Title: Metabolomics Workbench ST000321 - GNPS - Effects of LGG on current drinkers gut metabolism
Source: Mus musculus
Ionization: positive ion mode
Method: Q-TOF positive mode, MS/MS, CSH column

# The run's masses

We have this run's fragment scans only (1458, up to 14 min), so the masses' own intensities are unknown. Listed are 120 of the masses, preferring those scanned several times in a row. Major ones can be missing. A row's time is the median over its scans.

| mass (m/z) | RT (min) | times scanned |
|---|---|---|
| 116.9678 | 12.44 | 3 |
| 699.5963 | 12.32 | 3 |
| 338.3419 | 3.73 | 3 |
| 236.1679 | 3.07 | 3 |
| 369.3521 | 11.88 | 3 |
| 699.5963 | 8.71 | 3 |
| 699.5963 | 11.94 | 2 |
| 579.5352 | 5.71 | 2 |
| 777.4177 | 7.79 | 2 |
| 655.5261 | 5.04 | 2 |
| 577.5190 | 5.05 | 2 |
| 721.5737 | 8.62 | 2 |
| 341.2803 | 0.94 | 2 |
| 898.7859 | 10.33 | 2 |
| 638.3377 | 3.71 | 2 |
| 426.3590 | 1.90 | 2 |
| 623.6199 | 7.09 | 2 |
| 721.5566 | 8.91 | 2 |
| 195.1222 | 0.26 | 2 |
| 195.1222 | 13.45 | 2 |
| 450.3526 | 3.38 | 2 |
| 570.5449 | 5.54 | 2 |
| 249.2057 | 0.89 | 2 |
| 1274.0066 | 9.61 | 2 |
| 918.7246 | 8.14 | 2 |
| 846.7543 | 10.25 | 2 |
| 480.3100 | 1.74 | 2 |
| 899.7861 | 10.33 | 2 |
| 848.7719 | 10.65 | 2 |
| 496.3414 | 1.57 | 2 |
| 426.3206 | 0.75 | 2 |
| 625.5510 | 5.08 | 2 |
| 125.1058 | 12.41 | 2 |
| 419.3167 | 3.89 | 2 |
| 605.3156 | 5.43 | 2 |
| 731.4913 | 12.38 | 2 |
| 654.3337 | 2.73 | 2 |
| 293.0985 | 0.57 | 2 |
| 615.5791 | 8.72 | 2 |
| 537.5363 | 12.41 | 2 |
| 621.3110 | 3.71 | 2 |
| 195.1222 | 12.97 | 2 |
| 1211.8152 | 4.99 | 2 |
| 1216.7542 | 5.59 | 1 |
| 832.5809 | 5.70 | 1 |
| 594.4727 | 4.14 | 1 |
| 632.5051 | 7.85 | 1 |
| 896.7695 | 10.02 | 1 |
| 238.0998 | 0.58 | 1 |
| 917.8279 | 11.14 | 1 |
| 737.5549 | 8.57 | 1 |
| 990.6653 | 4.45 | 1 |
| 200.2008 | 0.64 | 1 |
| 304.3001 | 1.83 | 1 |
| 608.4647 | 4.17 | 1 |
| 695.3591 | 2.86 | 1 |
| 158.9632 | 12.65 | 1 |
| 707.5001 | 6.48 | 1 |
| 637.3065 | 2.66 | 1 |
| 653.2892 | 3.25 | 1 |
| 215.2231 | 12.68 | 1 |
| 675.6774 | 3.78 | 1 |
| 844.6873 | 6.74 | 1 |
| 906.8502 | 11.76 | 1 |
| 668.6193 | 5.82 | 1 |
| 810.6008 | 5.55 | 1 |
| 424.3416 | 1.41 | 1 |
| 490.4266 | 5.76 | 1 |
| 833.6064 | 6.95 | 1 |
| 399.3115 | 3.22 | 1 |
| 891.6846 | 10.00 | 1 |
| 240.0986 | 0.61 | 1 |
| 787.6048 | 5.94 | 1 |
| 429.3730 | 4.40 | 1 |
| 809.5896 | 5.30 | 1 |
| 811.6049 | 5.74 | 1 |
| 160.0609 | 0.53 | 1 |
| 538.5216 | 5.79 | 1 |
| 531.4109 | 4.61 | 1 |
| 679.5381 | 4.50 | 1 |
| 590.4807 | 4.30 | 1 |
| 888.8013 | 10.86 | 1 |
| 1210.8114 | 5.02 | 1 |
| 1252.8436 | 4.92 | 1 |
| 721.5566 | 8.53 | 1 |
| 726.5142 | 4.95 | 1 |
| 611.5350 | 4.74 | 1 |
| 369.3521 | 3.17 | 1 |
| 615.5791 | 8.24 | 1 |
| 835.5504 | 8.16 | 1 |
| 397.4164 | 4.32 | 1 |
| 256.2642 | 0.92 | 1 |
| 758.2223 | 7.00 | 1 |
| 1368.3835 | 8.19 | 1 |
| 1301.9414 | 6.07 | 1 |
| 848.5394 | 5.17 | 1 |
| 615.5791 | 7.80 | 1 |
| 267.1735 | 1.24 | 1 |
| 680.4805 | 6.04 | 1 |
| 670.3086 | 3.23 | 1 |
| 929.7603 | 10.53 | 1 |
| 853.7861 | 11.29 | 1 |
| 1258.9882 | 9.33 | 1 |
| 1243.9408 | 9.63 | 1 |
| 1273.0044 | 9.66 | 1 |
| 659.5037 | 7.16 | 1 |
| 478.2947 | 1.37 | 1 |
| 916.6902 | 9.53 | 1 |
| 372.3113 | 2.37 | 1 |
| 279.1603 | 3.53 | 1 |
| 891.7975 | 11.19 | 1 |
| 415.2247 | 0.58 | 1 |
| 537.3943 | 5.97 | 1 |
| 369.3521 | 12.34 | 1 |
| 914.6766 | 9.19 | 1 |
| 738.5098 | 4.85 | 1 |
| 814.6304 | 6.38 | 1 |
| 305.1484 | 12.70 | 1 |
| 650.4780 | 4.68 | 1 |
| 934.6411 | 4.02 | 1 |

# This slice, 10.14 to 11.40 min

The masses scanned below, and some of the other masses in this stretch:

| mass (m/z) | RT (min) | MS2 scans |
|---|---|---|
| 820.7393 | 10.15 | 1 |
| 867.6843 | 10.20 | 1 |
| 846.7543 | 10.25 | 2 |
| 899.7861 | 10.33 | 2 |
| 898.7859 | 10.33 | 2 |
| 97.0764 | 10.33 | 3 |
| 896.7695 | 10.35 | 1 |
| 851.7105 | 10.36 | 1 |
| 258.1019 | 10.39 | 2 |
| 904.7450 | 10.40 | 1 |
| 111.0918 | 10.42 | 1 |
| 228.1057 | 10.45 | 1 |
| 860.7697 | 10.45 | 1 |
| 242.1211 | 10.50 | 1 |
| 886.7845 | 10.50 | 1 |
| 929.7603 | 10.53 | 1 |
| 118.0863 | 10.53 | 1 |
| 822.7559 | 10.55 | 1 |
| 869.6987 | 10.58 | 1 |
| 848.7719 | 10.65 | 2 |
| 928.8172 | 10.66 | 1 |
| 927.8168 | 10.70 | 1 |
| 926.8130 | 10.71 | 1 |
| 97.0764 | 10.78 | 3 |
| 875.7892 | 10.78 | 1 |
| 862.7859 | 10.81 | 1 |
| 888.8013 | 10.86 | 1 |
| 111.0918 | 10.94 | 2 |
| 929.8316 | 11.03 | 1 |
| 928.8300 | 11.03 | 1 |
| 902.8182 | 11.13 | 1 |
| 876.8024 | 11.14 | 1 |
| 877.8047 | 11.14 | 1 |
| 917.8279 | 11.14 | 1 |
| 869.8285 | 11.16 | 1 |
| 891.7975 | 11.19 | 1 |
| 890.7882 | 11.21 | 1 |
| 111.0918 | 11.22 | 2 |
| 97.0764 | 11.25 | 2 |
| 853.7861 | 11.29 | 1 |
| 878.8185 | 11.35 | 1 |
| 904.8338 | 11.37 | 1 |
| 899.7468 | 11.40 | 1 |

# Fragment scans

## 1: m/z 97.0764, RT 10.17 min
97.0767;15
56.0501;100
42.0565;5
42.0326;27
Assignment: Composition C5H9N2+; not identified further. This scan alone may not settle the call.
Peak assignments: 97.0767: precursor; 56.0501: C3H6N+

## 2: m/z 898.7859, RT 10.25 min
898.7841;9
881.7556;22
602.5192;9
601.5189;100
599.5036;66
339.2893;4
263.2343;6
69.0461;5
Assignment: Level 3: TG 54:5 | C57H100O6 | [M+NH4]+.
Peak assignments: 898.7841: precursor; 881.7556: C57H101O6+; 601.5189: C39H69O4+; 599.5036: C39H67O4+; 339.2893: C21H39O3+

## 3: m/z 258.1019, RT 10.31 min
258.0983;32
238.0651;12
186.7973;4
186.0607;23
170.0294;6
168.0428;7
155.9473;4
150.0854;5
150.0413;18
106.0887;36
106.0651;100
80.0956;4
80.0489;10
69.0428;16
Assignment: Small ions: 106.0651 C7H8N+, 80.0489 C5H6N+.

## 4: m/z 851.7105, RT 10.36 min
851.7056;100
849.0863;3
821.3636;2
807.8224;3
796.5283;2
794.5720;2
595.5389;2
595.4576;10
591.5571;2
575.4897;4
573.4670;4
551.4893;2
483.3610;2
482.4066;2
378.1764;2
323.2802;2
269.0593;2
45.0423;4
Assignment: Composition C53H96NaO6+; not identified further. Another ion of the same compound would help confirm this.

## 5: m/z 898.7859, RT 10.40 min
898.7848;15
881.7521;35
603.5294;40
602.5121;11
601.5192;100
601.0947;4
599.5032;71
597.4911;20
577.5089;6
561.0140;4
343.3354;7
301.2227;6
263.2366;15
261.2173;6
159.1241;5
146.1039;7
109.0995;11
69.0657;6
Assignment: Level 3: TG 54:5 | C57H100O6 | [M+NH4]+.
Peak assignments: 898.7848: precursor; 602.5121: C38H68NO4+; 601.5192: C39H69O4+; 599.5032: C39H67O4+; 343.3354: C25H43+; 263.2366: C18H31O+

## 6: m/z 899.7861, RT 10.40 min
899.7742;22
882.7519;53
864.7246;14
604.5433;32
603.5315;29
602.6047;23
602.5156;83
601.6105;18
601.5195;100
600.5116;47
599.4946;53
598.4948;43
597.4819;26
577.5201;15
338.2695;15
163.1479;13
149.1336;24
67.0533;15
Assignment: Best ion formula, uncertain: C61H103O4+.

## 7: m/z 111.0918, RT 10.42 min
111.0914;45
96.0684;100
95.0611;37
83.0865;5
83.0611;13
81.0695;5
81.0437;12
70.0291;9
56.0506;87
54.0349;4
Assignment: Composition C6H11N2+; not identified further.
Peak assignments: 111.0914: precursor; 95.0611: C5H7N2+; 83.0611: C4H7N2+; 81.0437: C4H5N2+

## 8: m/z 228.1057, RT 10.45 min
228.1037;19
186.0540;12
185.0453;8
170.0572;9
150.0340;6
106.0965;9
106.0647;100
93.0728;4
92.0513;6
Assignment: Ion C11H18NO2S+, likely [M+H]+ of C11H17NO2S; structure open. This scan alone may not settle the call.
Chance of each structure for C11H17NO2S [M+H]+: N-(2-propan-2-ylsulfonylethyl)aniline, CC(C)S(=O)(=O)CCNc1ccccc1: 0.11; other: 0.89
Peak assignments: 228.1037: precursor; 106.0647: C7H8N+

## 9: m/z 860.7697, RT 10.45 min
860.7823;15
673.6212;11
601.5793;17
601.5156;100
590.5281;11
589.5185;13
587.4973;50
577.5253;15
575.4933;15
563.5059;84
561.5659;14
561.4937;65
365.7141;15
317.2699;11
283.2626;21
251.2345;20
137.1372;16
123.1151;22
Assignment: Composition C54H102NO6+; not identified further.

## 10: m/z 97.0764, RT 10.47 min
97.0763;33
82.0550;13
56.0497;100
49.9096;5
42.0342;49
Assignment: Composition C5H9N2+; not identified further.
Peak assignments: 97.0763: precursor; 56.0497: C3H6N+; 42.0342: C2H4N+

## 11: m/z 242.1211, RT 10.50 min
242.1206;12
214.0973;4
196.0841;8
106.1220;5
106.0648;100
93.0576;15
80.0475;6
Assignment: Best ion formula, uncertain: C12H20NO2S+. This spectrum alone may not be enough to confirm it.
Peak assignments: 242.1206: precursor; 106.0648: C7H8N+; 93.0576: C6H7N+•

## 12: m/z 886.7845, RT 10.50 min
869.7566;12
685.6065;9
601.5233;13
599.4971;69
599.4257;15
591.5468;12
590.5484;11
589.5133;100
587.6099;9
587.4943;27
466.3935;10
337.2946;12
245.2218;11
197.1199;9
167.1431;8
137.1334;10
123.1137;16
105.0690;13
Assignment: Composition C56H104NO6+; not identified further.

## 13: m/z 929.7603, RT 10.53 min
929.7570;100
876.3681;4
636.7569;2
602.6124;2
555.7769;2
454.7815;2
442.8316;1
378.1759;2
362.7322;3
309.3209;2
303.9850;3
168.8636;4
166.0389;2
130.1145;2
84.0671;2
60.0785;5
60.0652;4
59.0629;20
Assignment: Composition C59H102NaO6+; not identified further. Another ion of the same compound would help confirm this.

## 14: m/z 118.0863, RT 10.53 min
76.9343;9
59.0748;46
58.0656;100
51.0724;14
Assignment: Composition C5H12NO2+; not identified further.
Peak assignments: 58.0656: C3H8N+

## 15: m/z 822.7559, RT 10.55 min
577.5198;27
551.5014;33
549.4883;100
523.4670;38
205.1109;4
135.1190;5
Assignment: triacylglycerol; TG 48:1; C51H96O6; [M+NH4]+.
Peak assignments: 577.5198: C37H69O4+; 551.5014: C35H67O4+; 549.4883: C35H65O4+

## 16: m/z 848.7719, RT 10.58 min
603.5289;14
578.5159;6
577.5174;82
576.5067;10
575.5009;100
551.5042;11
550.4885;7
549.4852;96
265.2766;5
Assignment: Lipid: TG 50:2 (C53H98O6, [M+NH4]+).
Peak assignments: 578.5159: C36H68NO4+; 577.5174: C37H69O4+; 575.5009: C37H67O4+; 551.5042: C35H67O4+; 549.4852: C35H65O4+

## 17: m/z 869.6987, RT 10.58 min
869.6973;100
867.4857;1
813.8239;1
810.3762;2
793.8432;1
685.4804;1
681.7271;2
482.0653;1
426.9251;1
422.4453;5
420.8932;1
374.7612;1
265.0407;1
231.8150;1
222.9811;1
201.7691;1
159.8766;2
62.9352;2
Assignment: Elutes with scan 16, and the two masses fit one molecule, C53H98O6, as [M+NH4]+ there and [M+K]+ here. So this ion is probably C53H98KO6+.

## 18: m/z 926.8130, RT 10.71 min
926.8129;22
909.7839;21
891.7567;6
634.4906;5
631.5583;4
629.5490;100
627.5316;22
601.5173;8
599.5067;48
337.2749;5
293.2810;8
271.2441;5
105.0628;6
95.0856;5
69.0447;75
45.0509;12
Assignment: Best ion formula, uncertain: C59H106NO6+. The selected precursor is its M+2 isotope peak.

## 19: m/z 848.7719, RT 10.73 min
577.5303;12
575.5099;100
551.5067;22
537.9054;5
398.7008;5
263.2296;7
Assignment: Composition C53H102NO6+; not identified further.

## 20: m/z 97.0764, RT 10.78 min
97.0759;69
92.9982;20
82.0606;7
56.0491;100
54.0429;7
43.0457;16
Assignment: Composition C5H9N2+; not identified further.
Peak assignments: 97.0759: precursor; 56.0491: C3H6N+

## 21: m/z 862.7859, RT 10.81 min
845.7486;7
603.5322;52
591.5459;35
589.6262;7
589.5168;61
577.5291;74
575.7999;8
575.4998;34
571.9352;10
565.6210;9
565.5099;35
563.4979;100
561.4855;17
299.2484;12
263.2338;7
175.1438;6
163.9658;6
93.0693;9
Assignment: Composition C54H104NO6+; not identified further.

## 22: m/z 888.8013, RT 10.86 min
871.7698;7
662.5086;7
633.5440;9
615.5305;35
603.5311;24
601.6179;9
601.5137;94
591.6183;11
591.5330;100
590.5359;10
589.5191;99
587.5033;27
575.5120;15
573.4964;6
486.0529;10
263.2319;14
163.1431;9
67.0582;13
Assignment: triacylglycerol; TG 53:3; C56H102O6; [M+NH4]+.
Peak assignments: 871.7698: C56H103O6+; 633.5440: C40H73O5+; 603.5311: C39H71O4+; 591.5330: C38H71O4+; 590.5359: C34H72NO6+; 589.5191: C38H69O4+; 587.5033: C38H67O4+

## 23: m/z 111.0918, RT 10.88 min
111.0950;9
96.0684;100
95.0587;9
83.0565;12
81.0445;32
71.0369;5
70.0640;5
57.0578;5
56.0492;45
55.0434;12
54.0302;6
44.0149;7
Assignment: Composition C6H11N2+; not identified further.
Peak assignments: 81.0445: C4H5N2+; 56.0492: C3H6N+

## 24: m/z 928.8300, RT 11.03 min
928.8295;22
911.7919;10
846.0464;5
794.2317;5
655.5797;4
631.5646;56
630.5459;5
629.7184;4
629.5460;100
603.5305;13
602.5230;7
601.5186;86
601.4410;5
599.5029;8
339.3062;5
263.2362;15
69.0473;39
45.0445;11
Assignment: [M+NH4]+ of TG 56:4, C59H106O6 (rule-based lipid annotation).
Peak assignments: 928.8295: precursor; 631.5646: C41H75O4+; 630.5459: C40H72NO4+; 601.5186: C39H69O4+; 599.5029: C39H67O4+; 263.2362: C18H31O+

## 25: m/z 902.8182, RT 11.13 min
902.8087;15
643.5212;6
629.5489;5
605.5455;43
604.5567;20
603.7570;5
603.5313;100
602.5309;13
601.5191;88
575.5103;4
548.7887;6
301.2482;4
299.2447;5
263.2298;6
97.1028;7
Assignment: [M+NH4]+ of TG 54:3, C57H104O6 (rule-based lipid annotation). Only the total of carbons and double bonds is known.
Peak assignments: 902.8087: precursor; 629.5489: C41H73O4+; 603.5313: C39H71O4+; 601.5191: C39H69O4+

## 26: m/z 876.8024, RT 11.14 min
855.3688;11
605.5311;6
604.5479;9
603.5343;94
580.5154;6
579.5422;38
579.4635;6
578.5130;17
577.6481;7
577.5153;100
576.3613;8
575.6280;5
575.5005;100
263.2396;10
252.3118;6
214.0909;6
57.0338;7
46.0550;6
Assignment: Lipid: TG 52:2 (C55H102O6, [M+NH4]+).
Peak assignments: 604.5479: C35H74NO6+; 603.5343: C39H71O4+; 579.4635: C35H63O6+; 578.5130: C36H68NO4+; 575.5005: C37H67O4+; 57.0338: C3H5O+

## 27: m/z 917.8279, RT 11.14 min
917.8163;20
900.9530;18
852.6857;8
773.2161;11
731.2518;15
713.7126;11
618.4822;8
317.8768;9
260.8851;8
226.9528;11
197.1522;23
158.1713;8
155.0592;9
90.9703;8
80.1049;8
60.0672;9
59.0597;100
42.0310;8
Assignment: Composition C57H109N2O6+; not identified further. Another ion of the same compound would help confirm this.
Peak assignments: 917.8163: precursor; 155.0592: C10H7N2+; 59.0597: C2H7N2+

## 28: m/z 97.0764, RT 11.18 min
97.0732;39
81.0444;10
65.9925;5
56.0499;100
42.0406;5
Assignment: Composition C5H9N2+; not identified further.
Peak assignments: 81.0444: C4H5N2+; 56.0499: C3H6N+

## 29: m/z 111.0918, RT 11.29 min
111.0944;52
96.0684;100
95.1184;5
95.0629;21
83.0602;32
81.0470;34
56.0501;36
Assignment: 2-Ethyl-4-methyl-1H-imidazole, C6H10N2, [M+H]+, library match (level 2). SMILES CCc1nc(C)c[nH]1. (Organoheterocyclic compounds > Azoles).
Peak assignments: 83.0602: C4H7N2+; 56.0501: C3H6N+

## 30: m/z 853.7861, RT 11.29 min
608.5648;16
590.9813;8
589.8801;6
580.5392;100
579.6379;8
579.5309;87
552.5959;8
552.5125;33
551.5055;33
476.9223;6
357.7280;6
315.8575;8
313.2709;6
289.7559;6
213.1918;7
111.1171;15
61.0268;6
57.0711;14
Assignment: Small ions: 111.1171 C8H15+.

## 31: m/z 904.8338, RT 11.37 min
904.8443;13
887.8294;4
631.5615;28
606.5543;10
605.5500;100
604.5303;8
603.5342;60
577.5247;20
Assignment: Level 3: TG 54:2 | C57H106O6 | [M+NH4]+.
Peak assignments: 605.5500: C39H73O4+; 604.5303: C38H70NO4+; 603.5342: C39H71O4+

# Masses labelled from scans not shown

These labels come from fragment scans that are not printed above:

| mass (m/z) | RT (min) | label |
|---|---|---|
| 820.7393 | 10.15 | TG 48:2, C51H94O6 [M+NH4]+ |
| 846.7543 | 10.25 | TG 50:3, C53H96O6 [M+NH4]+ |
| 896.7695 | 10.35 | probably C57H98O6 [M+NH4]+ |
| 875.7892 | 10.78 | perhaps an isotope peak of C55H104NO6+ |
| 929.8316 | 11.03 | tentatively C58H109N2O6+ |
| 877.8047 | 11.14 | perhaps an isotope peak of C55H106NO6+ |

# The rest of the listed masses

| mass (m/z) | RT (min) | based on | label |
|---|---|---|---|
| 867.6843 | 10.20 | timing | probably [M+K]+ of the molecule that gives 846.7543 (TG 50:3) |
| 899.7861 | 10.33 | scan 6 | tentatively C61H103O4+ |
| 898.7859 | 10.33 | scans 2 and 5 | TG 54:5, C57H100O6 [M+NH4]+ |
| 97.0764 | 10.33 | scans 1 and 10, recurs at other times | probably C5H9N2+ (perhaps background, or a peak's tail) |
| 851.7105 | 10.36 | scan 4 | probably C53H96NaO6+ |
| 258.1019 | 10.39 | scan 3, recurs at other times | unknown (perhaps background, or a peak's tail) |
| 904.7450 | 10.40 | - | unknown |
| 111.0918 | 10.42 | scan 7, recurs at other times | C6H11N2+ (perhaps background, or a peak's tail) |
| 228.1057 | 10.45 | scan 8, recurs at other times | probably C11H17NO2S [M+H]+ (perhaps background, or a peak's tail) |
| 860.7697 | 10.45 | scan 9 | probably C54H102NO6+ |
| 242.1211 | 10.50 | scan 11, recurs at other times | tentatively C12H20NO2S+ (perhaps background, or a peak's tail) |
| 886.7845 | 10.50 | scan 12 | probably C56H104NO6+ |
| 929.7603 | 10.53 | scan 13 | probably C59H102NaO6+ |
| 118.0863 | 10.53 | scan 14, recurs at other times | C5H12NO2+ (perhaps background, or a peak's tail) |
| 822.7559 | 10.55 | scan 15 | TG 48:1, C51H96O6 [M+NH4]+ |
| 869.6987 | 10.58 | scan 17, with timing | probably [M+K]+ of the molecule that gives 848.7719 (TG 50:2) |
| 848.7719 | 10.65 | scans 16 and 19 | TG 50:2, C53H98O6 [M+NH4]+ |
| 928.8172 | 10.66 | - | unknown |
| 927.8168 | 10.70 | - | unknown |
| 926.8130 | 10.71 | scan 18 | perhaps an isotope peak of C59H106NO6+ |
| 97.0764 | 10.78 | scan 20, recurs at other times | C5H9N2+ (perhaps background, or a peak's tail) |
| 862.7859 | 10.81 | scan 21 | probably C54H104NO6+ |
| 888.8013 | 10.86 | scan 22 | TG 53:3, C56H102O6 [M+NH4]+ |
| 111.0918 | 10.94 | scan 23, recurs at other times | C6H11N2+ (perhaps background, or a peak's tail) |
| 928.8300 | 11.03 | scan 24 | TG 56:4, C59H106O6 [M+NH4]+ |
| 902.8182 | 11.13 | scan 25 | TG 54:3, C57H104O6 [M+NH4]+ |
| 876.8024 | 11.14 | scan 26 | TG 52:2, C55H102O6 [M+NH4]+ |
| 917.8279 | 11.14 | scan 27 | probably C57H109N2O6+ |
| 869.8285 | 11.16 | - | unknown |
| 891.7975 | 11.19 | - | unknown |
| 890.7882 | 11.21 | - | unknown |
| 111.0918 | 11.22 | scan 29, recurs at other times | putatively 2-Ethyl-4-methyl-1H-imidazole, C6H10N2 [M+H]+ (perhaps background, or a peak's tail) |
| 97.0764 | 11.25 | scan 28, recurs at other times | C5H9N2+ (perhaps background, or a peak's tail) |
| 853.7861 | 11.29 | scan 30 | unknown |
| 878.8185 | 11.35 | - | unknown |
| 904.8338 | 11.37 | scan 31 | TG 54:2, C57H106O6 [M+NH4]+ |
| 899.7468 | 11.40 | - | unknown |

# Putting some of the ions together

- At 10.25 min, 2 masses probably come from one molecule, TG 50:3 (C53H96O6): 846.7543 [M+NH4]+ and 867.6843 [M+K]+.
- At 10.65 min, 2 masses probably come from one molecule, TG 50:2 (C53H98O6): 848.7719 [M+NH4]+ and 869.6987 [M+K]+.